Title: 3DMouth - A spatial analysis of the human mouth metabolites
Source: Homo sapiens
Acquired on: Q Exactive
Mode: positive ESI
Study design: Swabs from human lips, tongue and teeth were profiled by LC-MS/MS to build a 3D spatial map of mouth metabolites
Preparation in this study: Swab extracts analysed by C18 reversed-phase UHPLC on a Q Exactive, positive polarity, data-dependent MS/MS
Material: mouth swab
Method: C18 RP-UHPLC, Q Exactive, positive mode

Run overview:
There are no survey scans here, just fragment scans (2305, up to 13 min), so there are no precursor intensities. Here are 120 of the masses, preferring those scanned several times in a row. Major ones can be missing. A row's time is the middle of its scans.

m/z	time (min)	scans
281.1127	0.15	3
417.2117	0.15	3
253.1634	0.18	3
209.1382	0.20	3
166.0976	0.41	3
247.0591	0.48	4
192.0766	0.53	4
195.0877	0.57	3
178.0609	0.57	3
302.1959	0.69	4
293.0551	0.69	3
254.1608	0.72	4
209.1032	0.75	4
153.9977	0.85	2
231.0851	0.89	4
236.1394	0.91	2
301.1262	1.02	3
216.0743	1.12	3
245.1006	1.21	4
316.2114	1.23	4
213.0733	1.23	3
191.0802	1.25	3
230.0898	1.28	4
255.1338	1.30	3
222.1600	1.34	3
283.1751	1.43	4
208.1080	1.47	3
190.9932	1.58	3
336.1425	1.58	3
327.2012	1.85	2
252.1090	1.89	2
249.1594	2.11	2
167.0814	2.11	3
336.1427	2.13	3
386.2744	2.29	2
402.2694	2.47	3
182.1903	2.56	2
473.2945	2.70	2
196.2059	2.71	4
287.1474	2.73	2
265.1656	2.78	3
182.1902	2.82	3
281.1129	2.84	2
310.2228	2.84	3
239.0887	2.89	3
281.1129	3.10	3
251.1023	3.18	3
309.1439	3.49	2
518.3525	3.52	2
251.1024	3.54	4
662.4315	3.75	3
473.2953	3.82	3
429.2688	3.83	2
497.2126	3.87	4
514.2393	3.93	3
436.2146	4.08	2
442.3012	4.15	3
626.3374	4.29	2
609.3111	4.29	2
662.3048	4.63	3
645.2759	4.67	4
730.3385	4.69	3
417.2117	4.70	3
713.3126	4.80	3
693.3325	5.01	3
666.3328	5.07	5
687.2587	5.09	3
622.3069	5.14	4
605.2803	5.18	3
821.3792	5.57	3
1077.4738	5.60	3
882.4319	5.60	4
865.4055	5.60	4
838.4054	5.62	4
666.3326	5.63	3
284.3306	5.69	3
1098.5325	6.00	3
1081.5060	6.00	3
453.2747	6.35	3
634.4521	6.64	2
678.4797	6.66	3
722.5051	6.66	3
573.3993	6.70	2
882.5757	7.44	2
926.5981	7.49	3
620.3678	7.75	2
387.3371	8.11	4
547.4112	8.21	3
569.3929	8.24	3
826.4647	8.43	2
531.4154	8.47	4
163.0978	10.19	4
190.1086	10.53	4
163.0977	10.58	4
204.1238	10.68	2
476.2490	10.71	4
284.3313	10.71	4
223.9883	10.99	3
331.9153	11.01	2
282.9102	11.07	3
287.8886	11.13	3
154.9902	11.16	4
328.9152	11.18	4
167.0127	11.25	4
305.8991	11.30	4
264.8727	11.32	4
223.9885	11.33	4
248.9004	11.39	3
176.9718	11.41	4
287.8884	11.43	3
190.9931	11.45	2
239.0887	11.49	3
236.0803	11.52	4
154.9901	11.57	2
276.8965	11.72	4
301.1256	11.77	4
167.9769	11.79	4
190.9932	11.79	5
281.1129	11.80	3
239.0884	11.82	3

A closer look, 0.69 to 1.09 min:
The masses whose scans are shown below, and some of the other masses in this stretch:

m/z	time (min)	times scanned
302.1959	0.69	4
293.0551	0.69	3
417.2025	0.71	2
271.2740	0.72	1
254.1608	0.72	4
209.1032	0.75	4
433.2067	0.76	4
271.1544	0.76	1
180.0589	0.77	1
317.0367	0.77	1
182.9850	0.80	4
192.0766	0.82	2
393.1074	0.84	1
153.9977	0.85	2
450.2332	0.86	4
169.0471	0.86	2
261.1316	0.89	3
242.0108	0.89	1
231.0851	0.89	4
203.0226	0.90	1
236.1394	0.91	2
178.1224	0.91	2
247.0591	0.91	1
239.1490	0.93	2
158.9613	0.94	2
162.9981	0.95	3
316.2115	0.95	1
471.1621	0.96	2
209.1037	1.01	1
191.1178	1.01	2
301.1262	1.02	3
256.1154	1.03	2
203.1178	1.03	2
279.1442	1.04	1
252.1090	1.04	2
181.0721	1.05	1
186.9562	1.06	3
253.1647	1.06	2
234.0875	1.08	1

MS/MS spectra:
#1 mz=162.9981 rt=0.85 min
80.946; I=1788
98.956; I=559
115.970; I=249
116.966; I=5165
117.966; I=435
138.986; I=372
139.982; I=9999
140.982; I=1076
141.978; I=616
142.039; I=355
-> Reads as inorganic or metal-containing ion.

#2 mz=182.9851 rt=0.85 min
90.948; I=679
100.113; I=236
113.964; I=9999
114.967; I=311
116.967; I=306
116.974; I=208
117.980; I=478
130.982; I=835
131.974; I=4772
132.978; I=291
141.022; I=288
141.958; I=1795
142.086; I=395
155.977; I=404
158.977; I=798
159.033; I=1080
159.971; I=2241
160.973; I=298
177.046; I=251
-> Reads as inorganic or metal-containing ion.

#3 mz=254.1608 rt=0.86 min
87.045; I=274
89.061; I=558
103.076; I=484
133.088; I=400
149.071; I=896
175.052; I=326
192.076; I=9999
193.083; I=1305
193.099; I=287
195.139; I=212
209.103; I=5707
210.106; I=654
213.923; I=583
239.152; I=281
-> Mass differences fit C2H7N to 209.103. By mass alone: 89.061 C4H9O2+. No formula scored well. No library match.

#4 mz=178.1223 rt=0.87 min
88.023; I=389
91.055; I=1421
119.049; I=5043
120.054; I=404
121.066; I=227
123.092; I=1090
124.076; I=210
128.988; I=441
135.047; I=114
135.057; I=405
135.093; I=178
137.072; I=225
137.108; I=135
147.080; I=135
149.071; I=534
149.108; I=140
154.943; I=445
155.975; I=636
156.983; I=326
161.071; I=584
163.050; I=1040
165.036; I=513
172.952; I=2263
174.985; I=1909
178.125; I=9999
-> Mass differences fit C3H9N to 119.049. By mass alone: 91.055 C7H7+. Possible markers: 91.055 (benzyl or tropylium). No formula scored well. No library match.

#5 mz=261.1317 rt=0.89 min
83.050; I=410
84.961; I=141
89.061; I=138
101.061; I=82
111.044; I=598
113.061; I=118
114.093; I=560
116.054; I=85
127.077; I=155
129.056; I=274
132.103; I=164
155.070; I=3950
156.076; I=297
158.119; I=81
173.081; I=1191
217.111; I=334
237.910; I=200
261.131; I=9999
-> Probably not a sample metabolite as such: magnesium adduct ion, MgC12H19N3O2+.

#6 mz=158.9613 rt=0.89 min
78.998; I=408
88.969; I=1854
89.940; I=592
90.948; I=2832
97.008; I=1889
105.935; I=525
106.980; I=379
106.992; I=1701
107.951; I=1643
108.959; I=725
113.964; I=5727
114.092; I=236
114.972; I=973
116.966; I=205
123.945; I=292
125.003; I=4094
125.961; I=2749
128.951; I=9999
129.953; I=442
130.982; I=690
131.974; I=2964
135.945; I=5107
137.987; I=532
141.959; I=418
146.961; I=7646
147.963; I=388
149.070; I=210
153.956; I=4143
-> Reads as salt cluster ion.

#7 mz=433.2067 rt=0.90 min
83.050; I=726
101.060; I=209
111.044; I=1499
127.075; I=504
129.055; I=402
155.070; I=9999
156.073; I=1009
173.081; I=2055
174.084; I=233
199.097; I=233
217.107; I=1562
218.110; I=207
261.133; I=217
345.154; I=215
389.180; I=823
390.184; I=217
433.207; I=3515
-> [M+H]+ of C20H32O10; best candidate, uncertain: 1,4,7,14,17,20-hexaoxacyclohexacosane-8,13,21,26-tetrone, O=C1CCCCC(=O)OCCOCCOC(=O)CCCCC(=O)OCCOCCO1. Likely class: Carboxylic acids and derivatives.
Peak assignments:
433.207 = precursor
389.180 = C18H29O9+ loss of C2H4O
217.107 = C10H17O5+
173.081 = C8H13O4+
129.055 = C6H9O3+
127.075 = C7H11O2+
111.044 = C6H7O2+
83.050 = C5H7O+
Candidates for C20H32O10 [M+H]+, with the chance of each:
1,4,7,14,17,20-hexaoxacyclohexacosane-8,13,21,26-tetrone, O=C1CCCCC(=O)OCCOCCOC(=O)CCCCC(=O)OCCOCCO1 67%
not listed 33%

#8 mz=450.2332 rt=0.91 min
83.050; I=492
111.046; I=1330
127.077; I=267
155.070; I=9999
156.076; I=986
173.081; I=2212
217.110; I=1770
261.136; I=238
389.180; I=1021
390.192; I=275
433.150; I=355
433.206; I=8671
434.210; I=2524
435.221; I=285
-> [M+NH4]+ of C20H32O10, probably 1,4,7,14,17,20-hexaoxacyclohexacosane-8,13,21,26-tetrone, O=C1CCCCC(=O)OCCOCCOC(=O)CCCCC(=O)OCCOCCO1. Likely class: Carboxylic acids and derivatives.
Peak assignments:
433.206 = C20H33O10+ loss of NH3
389.180 = C18H29O9+ loss of C2H7NO
173.081 = C8H13O4+
111.046 = C6H7O2+
83.050 = C5H7O+
Candidates for C20H32O10 [M+NH4]+, with the chance of each:
1,4,7,14,17,20-hexaoxacyclohexacosane-8,13,21,26-tetrone, O=C1CCCCC(=O)OCCOCCOC(=O)CCCCC(=O)OCCOCCO1 74%
not listed 26%

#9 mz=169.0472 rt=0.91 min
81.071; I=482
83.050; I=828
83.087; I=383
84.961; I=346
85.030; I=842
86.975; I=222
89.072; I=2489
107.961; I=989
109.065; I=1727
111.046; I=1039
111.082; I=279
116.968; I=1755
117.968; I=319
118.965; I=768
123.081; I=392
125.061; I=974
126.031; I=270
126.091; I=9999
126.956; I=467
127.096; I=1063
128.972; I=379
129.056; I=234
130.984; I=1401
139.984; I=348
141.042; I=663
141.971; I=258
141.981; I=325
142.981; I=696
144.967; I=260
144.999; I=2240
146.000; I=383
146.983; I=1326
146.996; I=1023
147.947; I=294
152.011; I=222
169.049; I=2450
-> Best ion formula, uncertain: C6H10NaO4+. A better scan would help confirm this. Some main peaks are unassigned, so the spectrum may be mixed.

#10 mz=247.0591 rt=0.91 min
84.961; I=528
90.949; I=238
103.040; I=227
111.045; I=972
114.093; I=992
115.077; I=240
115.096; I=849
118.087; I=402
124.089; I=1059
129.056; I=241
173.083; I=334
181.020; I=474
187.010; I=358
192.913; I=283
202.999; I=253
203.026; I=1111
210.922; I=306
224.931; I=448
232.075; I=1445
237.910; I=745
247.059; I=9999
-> Composition C9H12KN4O2+; not identified further. This ion alone may not settle the call.

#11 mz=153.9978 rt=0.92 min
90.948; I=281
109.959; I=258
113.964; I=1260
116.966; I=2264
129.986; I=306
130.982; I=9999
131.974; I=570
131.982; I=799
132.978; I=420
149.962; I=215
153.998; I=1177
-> Reads as inorganic or metal-containing ion.

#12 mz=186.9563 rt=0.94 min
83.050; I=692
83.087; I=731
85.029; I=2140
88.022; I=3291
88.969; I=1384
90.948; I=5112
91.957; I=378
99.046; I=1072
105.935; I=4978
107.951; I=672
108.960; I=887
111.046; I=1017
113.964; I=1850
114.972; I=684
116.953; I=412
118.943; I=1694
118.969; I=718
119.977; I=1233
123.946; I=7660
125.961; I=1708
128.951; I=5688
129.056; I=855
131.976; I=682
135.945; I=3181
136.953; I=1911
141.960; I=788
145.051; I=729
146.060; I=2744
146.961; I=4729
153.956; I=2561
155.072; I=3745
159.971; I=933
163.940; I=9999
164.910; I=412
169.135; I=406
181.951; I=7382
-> Reads as inorganic or metal-containing ion.

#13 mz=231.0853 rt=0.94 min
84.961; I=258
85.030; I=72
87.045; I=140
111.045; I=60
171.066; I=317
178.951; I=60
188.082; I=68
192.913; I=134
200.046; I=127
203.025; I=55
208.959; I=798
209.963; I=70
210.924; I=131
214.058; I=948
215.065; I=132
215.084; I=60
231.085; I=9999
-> Best ion formula, uncertain: C9H12N4NaO2+. A better scan would help confirm this.

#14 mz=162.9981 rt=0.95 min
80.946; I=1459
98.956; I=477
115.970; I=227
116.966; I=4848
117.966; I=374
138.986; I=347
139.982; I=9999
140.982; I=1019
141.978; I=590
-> Reads as inorganic or metal-containing ion.

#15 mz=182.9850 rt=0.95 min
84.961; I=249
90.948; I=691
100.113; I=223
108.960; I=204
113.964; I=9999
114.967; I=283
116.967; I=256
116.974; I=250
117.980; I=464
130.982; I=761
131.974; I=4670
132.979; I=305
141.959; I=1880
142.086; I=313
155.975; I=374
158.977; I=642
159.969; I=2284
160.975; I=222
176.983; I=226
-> Reads as inorganic or metal-containing ion.

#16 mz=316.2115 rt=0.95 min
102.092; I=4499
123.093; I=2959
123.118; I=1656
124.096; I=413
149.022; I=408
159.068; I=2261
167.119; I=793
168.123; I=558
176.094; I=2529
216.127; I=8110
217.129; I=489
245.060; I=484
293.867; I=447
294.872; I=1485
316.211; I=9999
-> Composition C16H30NO5+; not identified further. A better scan would help confirm this.

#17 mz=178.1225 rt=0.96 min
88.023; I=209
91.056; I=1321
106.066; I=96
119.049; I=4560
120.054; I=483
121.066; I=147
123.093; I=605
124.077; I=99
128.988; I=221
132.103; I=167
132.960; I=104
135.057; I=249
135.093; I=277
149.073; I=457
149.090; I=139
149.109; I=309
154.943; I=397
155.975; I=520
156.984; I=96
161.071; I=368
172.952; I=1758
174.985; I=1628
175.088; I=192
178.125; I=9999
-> Mass differences fit C3H9N to 119.049. By mass alone: 123.093 C7H11N2+. No formula scored well. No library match.

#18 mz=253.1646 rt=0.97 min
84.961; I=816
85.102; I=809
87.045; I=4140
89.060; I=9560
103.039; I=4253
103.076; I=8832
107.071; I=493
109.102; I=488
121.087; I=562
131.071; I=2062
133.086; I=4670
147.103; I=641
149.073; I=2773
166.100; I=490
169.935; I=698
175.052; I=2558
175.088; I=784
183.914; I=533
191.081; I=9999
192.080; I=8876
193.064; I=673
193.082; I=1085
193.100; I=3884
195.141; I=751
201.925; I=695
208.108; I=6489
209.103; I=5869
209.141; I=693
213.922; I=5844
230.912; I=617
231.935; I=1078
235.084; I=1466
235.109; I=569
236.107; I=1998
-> Composition C11H25O6+; not identified further. Some main peaks are unassigned, so the spectrum may be mixed.

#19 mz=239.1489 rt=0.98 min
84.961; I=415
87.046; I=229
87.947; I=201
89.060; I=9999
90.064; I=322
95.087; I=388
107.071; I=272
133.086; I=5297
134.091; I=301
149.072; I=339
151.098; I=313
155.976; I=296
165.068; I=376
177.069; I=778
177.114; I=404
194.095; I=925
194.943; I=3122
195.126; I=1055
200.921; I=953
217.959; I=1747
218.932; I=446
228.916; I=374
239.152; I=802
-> [M+H]+ of C10H22O6, probably pentaethylene glycol, OCCOCCOCCOCCOCCO. Likely class: Organooxygen compounds.
Peak assignments:
239.152 = precursor
177.114 = C8H17O4+ loss of C2H6O2
89.060 = C4H9O2+
Candidates for C10H22O6 [M+H]+, with the chance of each:
pentaethylene glycol, OCCOCCOCCOCCOCCO 78%
not listed 22%

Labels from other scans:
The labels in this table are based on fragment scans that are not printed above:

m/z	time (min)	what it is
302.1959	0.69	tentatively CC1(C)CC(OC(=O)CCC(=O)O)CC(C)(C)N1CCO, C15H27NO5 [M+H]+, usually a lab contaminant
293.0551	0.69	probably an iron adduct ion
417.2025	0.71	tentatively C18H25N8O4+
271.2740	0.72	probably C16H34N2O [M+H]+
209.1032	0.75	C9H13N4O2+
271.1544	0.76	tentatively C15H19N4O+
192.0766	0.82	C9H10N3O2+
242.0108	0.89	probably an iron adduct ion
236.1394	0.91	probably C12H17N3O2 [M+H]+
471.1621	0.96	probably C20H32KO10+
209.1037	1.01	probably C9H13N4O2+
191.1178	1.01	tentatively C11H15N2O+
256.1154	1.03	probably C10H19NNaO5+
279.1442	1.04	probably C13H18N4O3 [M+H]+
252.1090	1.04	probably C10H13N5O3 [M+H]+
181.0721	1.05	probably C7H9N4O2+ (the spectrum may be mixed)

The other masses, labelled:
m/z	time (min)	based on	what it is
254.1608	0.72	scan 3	no label
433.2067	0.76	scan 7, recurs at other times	tentatively 1,4,7,14,17,20-hexaoxacyclohexacosane-8,13,21,26-tetrone, C20H32O10 [M+H]+, usually a lab contaminant (perhaps background, or a peak's tail)
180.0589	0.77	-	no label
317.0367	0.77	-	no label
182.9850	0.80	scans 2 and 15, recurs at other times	probably an inorganic or metal-containing ion (perhaps background, or a peak's tail)
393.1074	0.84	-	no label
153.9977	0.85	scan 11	probably an inorganic or metal-containing ion
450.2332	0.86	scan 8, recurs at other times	likely 1,4,7,14,17,20-hexaoxacyclohexacosane-8,13,21,26-tetrone, C20H32O10 [M+NH4]+, usually a lab contaminant (perhaps background, or a peak's tail)
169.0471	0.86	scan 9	tentatively C6H10NaO4+ (the spectrum may be mixed)
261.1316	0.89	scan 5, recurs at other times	probably a magnesium adduct ion (perhaps background, or a peak's tail)
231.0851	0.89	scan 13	tentatively C9H12N4NaO2+
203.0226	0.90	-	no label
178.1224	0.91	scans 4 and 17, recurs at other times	no label (perhaps background, or a peak's tail)
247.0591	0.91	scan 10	probably C9H12KN4O2+
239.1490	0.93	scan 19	likely pentaethylene glycol, C10H22O6 [M+H]+, usually a lab contaminant
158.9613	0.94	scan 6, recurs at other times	probably a salt cluster ion (perhaps background, or a peak's tail)
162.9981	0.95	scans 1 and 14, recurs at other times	probably an inorganic or metal-containing ion (perhaps background, or a peak's tail)
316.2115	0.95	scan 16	probably C16H30NO5+
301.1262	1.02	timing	probably [M+Na]+ of the molecule that gives 279.1442 (C13H18N4O3)
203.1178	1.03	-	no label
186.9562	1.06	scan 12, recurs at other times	probably an inorganic or metal-containing ion (perhaps background, or a peak's tail)
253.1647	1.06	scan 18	probably C11H25O6+ (the spectrum may be mixed)
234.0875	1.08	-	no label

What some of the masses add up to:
- At 1.04 min, 2 masses probably come from one molecule, C13H18N4O3: 279.1442 [M+H]+ and 301.1262 [M+Na]+.